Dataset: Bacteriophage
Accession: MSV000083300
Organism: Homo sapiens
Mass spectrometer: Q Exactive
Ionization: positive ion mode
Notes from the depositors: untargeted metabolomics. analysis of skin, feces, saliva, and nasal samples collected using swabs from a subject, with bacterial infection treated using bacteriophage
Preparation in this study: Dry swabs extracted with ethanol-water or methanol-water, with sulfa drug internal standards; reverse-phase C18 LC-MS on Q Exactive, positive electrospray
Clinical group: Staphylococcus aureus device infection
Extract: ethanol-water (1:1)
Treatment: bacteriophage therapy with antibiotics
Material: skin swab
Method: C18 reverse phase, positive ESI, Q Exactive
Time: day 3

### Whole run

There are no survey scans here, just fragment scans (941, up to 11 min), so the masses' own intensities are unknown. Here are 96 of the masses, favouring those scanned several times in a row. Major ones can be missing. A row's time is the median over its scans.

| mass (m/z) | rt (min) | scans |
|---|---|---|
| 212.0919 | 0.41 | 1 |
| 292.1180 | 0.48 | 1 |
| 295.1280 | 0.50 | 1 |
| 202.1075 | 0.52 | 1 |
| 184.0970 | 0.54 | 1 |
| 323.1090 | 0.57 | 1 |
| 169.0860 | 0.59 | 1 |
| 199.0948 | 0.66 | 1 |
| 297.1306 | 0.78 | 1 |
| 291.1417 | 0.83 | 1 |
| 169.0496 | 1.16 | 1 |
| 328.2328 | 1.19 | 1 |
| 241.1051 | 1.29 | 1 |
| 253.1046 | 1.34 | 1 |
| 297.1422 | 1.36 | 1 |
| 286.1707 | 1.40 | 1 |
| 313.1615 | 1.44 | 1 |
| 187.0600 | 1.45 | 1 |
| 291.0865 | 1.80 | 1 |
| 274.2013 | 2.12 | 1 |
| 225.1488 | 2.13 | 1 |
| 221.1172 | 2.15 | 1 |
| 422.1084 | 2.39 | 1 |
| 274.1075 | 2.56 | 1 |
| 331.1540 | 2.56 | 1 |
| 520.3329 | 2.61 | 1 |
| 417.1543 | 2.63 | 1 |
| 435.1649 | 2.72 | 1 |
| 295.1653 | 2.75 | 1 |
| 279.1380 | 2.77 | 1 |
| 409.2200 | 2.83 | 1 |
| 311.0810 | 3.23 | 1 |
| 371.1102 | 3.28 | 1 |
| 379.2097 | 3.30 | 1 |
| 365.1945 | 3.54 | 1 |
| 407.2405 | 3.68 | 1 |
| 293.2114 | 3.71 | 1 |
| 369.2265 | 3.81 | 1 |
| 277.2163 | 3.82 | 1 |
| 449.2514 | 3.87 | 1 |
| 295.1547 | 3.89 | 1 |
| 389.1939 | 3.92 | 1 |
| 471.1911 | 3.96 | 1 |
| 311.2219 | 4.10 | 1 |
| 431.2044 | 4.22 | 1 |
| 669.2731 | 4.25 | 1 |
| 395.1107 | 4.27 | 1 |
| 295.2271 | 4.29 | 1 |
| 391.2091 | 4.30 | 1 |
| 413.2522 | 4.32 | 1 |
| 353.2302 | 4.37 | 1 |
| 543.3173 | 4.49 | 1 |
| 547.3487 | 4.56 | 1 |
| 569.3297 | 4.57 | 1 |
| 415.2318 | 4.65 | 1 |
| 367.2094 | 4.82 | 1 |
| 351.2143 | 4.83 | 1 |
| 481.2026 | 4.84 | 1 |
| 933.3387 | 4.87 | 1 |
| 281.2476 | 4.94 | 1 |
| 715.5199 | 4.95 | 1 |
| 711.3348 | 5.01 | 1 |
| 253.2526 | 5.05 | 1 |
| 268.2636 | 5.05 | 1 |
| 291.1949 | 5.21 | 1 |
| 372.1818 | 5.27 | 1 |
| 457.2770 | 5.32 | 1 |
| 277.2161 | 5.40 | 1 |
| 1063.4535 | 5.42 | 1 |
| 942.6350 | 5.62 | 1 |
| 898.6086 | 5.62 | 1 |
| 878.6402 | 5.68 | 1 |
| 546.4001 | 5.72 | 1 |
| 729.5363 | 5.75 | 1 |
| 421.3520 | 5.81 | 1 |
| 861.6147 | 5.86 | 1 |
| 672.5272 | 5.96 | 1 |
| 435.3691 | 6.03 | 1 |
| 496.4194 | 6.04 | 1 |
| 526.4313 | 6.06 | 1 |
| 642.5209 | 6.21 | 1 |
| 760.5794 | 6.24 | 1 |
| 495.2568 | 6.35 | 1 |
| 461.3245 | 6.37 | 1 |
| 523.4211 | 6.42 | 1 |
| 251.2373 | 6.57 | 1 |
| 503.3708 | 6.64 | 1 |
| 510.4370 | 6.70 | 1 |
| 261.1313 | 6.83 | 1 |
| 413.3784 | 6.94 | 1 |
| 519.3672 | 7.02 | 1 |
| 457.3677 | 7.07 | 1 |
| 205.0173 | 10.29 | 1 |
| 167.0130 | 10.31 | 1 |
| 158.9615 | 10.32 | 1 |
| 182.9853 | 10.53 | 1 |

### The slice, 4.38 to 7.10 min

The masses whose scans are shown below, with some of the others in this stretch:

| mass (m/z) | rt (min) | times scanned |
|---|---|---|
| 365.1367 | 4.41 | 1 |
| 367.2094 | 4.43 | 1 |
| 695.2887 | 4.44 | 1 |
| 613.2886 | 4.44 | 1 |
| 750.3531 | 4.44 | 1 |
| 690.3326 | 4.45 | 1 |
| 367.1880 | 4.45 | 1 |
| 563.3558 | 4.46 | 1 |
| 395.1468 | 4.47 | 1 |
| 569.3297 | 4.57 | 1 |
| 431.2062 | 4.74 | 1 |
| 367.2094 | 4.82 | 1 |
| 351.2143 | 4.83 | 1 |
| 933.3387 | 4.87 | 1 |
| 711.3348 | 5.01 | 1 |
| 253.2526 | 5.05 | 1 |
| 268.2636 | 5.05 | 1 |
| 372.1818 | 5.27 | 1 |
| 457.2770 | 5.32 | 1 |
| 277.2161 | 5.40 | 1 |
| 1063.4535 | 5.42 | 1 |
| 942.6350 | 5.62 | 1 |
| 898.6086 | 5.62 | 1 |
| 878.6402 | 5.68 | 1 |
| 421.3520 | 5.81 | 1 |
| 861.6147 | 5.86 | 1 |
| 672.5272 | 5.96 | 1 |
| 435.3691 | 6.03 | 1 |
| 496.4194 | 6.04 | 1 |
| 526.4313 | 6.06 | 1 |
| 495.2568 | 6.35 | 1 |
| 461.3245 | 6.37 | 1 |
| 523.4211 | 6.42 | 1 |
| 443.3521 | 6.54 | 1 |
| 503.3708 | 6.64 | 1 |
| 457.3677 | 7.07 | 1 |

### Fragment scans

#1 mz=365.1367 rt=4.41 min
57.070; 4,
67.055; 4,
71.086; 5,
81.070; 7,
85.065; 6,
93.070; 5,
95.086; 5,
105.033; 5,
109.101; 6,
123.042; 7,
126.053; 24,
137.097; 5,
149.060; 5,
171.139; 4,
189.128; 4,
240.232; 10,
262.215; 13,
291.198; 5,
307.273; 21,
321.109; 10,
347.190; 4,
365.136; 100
Tentative composition C20H22NaO5+. A better scan would help confirm this. (p = 0.71).
Assigned peaks: 57.070: C4H9+; 67.055: C5H7+; 71.086: C5H11+; 81.070: C6H9+; 85.065: C5H9O+; 93.070: C7H9+; 95.086: C7H11+; 105.033: C7H5O+; 109.101: C8H13+; 123.042: C5H8NaO2+; 137.097: C9H13O+; 149.060: C9H9O2+; 189.128: C13H17O+; 321.109: C18H18NaO4+; 365.136: precursor

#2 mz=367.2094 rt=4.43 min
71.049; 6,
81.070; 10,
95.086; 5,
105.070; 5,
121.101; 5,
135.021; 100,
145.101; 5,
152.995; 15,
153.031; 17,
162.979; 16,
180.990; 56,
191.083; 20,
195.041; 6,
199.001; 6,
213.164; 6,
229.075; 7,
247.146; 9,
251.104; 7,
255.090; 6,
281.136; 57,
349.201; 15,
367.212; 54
Tentative composition C18H32NaO6+. This ion alone may not settle the call. (p = 0.64).
Assigned peaks: 71.049: C4H7O+; 81.070: C6H9+; 95.086: C7H11+; 105.070: C8H9+; 121.101: C9H13+; 145.101: C11H13+; 213.164: C16H21+; 281.136: C13H22NaO5+; 367.212: precursor

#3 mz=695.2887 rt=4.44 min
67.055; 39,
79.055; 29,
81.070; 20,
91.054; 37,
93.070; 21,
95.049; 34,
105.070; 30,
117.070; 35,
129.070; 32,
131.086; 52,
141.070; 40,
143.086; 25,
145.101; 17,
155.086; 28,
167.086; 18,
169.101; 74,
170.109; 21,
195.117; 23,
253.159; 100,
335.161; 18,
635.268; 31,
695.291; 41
Ion C32H48NaO15+, likely [M+Na]+ of C32H48O15; structure open. This ion alone may not settle the call. (p = 0.76).
Assigned peaks: 67.055: C5H7+; 79.055: C6H7+; 81.070: C6H9+; 91.054: C7H7+; 93.070: C7H9+; 95.049: C6H7O+; 105.070: C8H9+; 117.070: C9H9+; 129.070: C10H9+; 131.086: C10H11+; 141.070: C11H9+; 143.086: C11H11+; 145.101: C11H13+; 155.086: C12H11+; 167.086: C13H11+; 169.101: C13H13+; 170.109: C13H14+•; 195.117: C15H15+; 253.159: C18H21O+; 335.161: C20H24NaO3+; 635.268: C30H44NaO13+; 695.291: precursor

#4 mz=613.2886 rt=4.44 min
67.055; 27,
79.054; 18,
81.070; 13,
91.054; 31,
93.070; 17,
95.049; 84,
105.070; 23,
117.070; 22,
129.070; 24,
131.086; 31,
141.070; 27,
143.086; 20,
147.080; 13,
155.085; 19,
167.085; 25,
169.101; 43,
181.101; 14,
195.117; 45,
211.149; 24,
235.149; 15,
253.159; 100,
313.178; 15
Tentative formulas, best first: C34H42N2NaO7+, score 0.10. Fragments with one fitting formula: 169.101 C13H13+, 155.085 C12H11+, 143.086 C11H11+, 141.070 C11H9+, 131.086 C10H11+, 129.070 C10H9+, 117.070 C9H9+, 105.070 C8H9+, 95.049 C6H7O+, 93.070 C7H9+, 91.054 C7H7+, 81.070 C6H9+, 79.054 C6H7+, 67.055 C5H7+. Commonly read as 91.054 (benzyl or tropylium), though other structures fit.

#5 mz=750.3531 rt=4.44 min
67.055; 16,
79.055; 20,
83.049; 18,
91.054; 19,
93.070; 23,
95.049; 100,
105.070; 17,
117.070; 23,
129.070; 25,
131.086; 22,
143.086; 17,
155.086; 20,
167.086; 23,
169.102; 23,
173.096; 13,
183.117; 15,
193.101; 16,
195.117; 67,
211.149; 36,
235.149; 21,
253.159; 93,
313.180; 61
Ion C34H56NO17+, likely [M+NH4]+ of C34H52O17; structure open. (p = 0.74).
Assigned peaks: 67.055: C5H7+; 79.055: C6H7+; 83.049: C5H7O+; 91.054: C7H7+; 93.070: C7H9+; 95.049: C6H7O+; 105.070: C8H9+; 117.070: C9H9+; 129.070: C10H9+; 131.086: C10H11+; 143.086: C11H11+; 155.086: C12H11+; 167.086: C13H11+; 169.102: C13H13+; 173.096: C12H13O+; 183.117: C14H15+; 193.101: C15H13+; 195.117: C15H15+; 211.149: C16H19+; 235.149: C18H19+; 253.159: C18H21O+; 313.180: C20H25O3+

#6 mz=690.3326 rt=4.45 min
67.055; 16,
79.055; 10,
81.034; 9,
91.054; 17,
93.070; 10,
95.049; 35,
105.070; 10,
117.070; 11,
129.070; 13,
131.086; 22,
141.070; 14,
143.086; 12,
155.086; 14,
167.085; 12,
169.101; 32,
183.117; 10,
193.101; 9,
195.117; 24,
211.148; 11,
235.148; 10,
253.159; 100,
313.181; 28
Elutes with scan 3, and the two masses fit one molecule, C32H48O15, as [M+Na]+ there and [M+NH4]+ here. The ion is then C32H52NO15+.
Assigned peaks: 67.055: C5H7+; 79.055: C6H7+; 81.034: C5H5O+; 91.054: C7H7+; 93.070: C7H9+; 95.049: C6H7O+; 105.070: C8H9+; 117.070: C9H9+; 129.070: C10H9+; 131.086: C10H11+; 141.070: C11H9+; 143.086: C11H11+; 155.086: C12H11+; 167.085: C13H11+; 169.101: C13H13+; 183.117: C14H15+; 193.101: C15H13+; 195.117: C15H15+; 211.148: C16H19+; 235.148: C18H19+; 253.159: C18H21O+; 313.181: C20H25O3+

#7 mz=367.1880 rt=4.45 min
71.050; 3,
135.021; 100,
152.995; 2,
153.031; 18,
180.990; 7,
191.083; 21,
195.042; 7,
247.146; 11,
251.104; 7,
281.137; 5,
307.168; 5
Ion C16H32O7P+, likely [M+H]+ of C16H31O7P; structure open. This ion alone may not settle the call. (p = 0.85).
Assigned peaks: 135.021: C4H8O3P+; 153.031: C4H10O4P+; 180.990: C4H6O6P+; 191.083: C8H16O3P+; 195.042: C6H12O5P+; 247.146: C12H24O3P+; 251.104: C10H20O5P+; 307.168: C14H28O5P+

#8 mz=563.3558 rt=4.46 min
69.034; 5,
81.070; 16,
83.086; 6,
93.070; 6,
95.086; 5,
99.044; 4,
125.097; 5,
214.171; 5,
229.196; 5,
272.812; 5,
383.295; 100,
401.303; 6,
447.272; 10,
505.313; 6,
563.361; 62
Fragments with one fitting formula: 93.070 C7H9+, 83.086 C6H11+, 81.070 C6H9+.

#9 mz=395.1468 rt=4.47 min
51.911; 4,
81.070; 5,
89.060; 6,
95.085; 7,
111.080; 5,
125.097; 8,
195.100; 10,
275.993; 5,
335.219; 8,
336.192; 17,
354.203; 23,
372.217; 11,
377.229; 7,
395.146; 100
Tentative composition C21H24NaO6+. A better scan would help confirm this.

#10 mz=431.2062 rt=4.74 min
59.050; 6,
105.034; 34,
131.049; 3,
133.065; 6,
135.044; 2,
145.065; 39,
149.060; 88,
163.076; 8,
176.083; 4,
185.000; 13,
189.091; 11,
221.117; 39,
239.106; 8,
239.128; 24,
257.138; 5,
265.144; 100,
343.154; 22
The ion is C24H31O7+. This ion alone may not settle the call. (p = 0.93).
Assigned peaks: 59.050: C3H7O+; 105.034: C7H5O+; 133.065: C9H9O+; 145.065: C10H9O+; 149.060: C9H9O2+; 163.076: C10H11O2+; 189.091: C12H13O2+; 221.117: C13H17O3+; 239.106: C16H15O2+; 239.128: C13H19O4+; 257.138: C13H21O5+; 265.144: C15H21O4+; 343.154: C20H23O5+

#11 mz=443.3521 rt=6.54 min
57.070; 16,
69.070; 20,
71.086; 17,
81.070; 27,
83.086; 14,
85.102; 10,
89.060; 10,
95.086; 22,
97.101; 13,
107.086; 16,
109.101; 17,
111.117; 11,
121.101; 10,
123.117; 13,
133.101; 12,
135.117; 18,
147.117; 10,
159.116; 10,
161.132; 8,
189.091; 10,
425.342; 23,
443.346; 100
Level 3: related to the [M+H-H2O]+ ion of 25-Hydroxycholesterol, CC(CCCC(C)(C)O)C1CCC2C3CC=C4CC(O)CCC4(C)C3CCC12C, with +C2H2O2 (+58.0055 Da). Ion formula C29H47O3+. The scaffold is a hypothesis.
Assigned peaks: 57.070: C4H9+; 69.070: C5H9+; 71.086: C5H11+; 81.070: C6H9+; 83.086: C6H11+; 95.086: C7H11+; 97.101: C7H13+; 107.086: C8H11+; 109.101: C8H13+; 111.117: C8H15+; 121.101: C9H13+; 123.117: C9H15+; 133.101: C10H13+; 135.117: C10H15+; 147.117: C11H15+; 159.116: C12H15+; 161.132: C12H17+; 189.091: C12H13O2+; 425.342: C29H45O2+

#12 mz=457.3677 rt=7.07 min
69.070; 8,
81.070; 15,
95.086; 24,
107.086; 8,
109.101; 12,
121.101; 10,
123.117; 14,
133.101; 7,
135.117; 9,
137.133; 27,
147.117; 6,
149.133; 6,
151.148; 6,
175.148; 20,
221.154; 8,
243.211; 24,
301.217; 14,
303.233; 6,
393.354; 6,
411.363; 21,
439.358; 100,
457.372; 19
Level 3: related to the [M+H-H2O]+ ion of Betulin, C=C(C)C1CCC2(CO)CCC3(C)C(CCC4C5(C)CCC(O)C(C)(C)C5CCC43C)C12, with +O2 (+31.9898 Da). That gives C30H49O3+. Treat the relationship as a lead only.
Assigned peaks: 69.070: C5H9+; 81.070: C6H9+; 95.086: C7H11+; 107.086: C8H11+; 109.101: C8H13+; 121.101: C9H13+; 123.117: C9H15+; 133.101: C10H13+; 135.117: C10H15+; 137.133: C10H17+; 147.117: C11H15+; 149.133: C11H17+; 151.148: C11H19+; 175.148: C13H19+; 221.154: C14H21O2+; 301.217: C20H29O2+; 439.358: C30H47O2+; 457.372: precursor

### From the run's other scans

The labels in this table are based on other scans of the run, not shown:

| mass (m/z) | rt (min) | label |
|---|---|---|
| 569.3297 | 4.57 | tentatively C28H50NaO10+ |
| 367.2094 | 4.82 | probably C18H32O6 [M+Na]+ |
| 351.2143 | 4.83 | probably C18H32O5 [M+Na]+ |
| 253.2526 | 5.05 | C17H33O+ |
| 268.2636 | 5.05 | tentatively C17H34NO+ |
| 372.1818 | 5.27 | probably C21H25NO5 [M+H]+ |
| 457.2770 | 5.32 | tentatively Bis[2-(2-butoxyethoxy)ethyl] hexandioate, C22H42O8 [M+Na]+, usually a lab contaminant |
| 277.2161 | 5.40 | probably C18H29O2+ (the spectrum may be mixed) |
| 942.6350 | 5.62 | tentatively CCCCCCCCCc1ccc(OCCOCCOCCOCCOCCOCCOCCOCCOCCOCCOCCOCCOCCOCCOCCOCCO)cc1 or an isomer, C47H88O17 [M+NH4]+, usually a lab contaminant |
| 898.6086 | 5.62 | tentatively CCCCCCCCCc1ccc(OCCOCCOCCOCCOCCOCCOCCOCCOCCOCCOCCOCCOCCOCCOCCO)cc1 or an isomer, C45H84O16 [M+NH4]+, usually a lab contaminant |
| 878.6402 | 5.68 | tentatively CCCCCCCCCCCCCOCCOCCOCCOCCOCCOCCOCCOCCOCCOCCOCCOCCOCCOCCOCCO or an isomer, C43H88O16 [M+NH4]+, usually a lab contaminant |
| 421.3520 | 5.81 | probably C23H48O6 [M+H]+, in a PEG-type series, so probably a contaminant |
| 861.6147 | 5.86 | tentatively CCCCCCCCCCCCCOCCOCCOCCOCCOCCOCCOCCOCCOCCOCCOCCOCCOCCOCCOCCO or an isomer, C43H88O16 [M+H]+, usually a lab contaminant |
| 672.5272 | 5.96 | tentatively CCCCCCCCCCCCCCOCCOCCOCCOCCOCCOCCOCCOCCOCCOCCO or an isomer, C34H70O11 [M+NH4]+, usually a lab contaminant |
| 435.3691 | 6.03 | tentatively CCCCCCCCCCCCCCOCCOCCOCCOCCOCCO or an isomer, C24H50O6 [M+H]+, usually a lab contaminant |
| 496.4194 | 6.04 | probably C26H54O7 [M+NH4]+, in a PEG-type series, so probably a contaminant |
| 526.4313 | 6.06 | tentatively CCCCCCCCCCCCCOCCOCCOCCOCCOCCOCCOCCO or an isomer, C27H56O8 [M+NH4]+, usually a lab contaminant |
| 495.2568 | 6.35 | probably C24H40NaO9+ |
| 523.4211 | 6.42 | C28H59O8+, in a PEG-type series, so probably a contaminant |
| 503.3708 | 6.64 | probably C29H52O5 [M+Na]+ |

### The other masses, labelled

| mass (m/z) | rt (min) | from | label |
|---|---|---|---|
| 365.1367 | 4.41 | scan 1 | tentatively C20H22NaO5+ |
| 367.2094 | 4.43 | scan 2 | tentatively C18H32NaO6+ |
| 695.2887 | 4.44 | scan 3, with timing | probably [M+Na]+ of the molecule that gives 690.3326 (C32H48O15) |
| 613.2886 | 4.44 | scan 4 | unknown |
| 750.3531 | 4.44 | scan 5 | probably C34H52O17 [M+NH4]+ |
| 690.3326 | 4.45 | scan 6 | probably C32H48O15 [M+NH4]+ |
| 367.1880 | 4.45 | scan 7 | probably C16H31O7P [M+H]+ |
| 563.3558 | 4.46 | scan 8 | unknown |
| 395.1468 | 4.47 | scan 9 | tentatively C21H24NaO6+ |
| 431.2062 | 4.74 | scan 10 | probably C24H31O7+ |
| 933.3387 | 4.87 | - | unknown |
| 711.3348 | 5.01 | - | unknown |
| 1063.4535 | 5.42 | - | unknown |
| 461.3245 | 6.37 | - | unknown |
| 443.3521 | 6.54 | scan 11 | C29H47O3+ |
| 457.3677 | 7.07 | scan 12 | C30H49O3+ |

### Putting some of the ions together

- At 4.45 min, 2 masses probably come from one molecule, C32H48O15: 690.3326 [M+NH4]+ and 695.2887 [M+Na]+.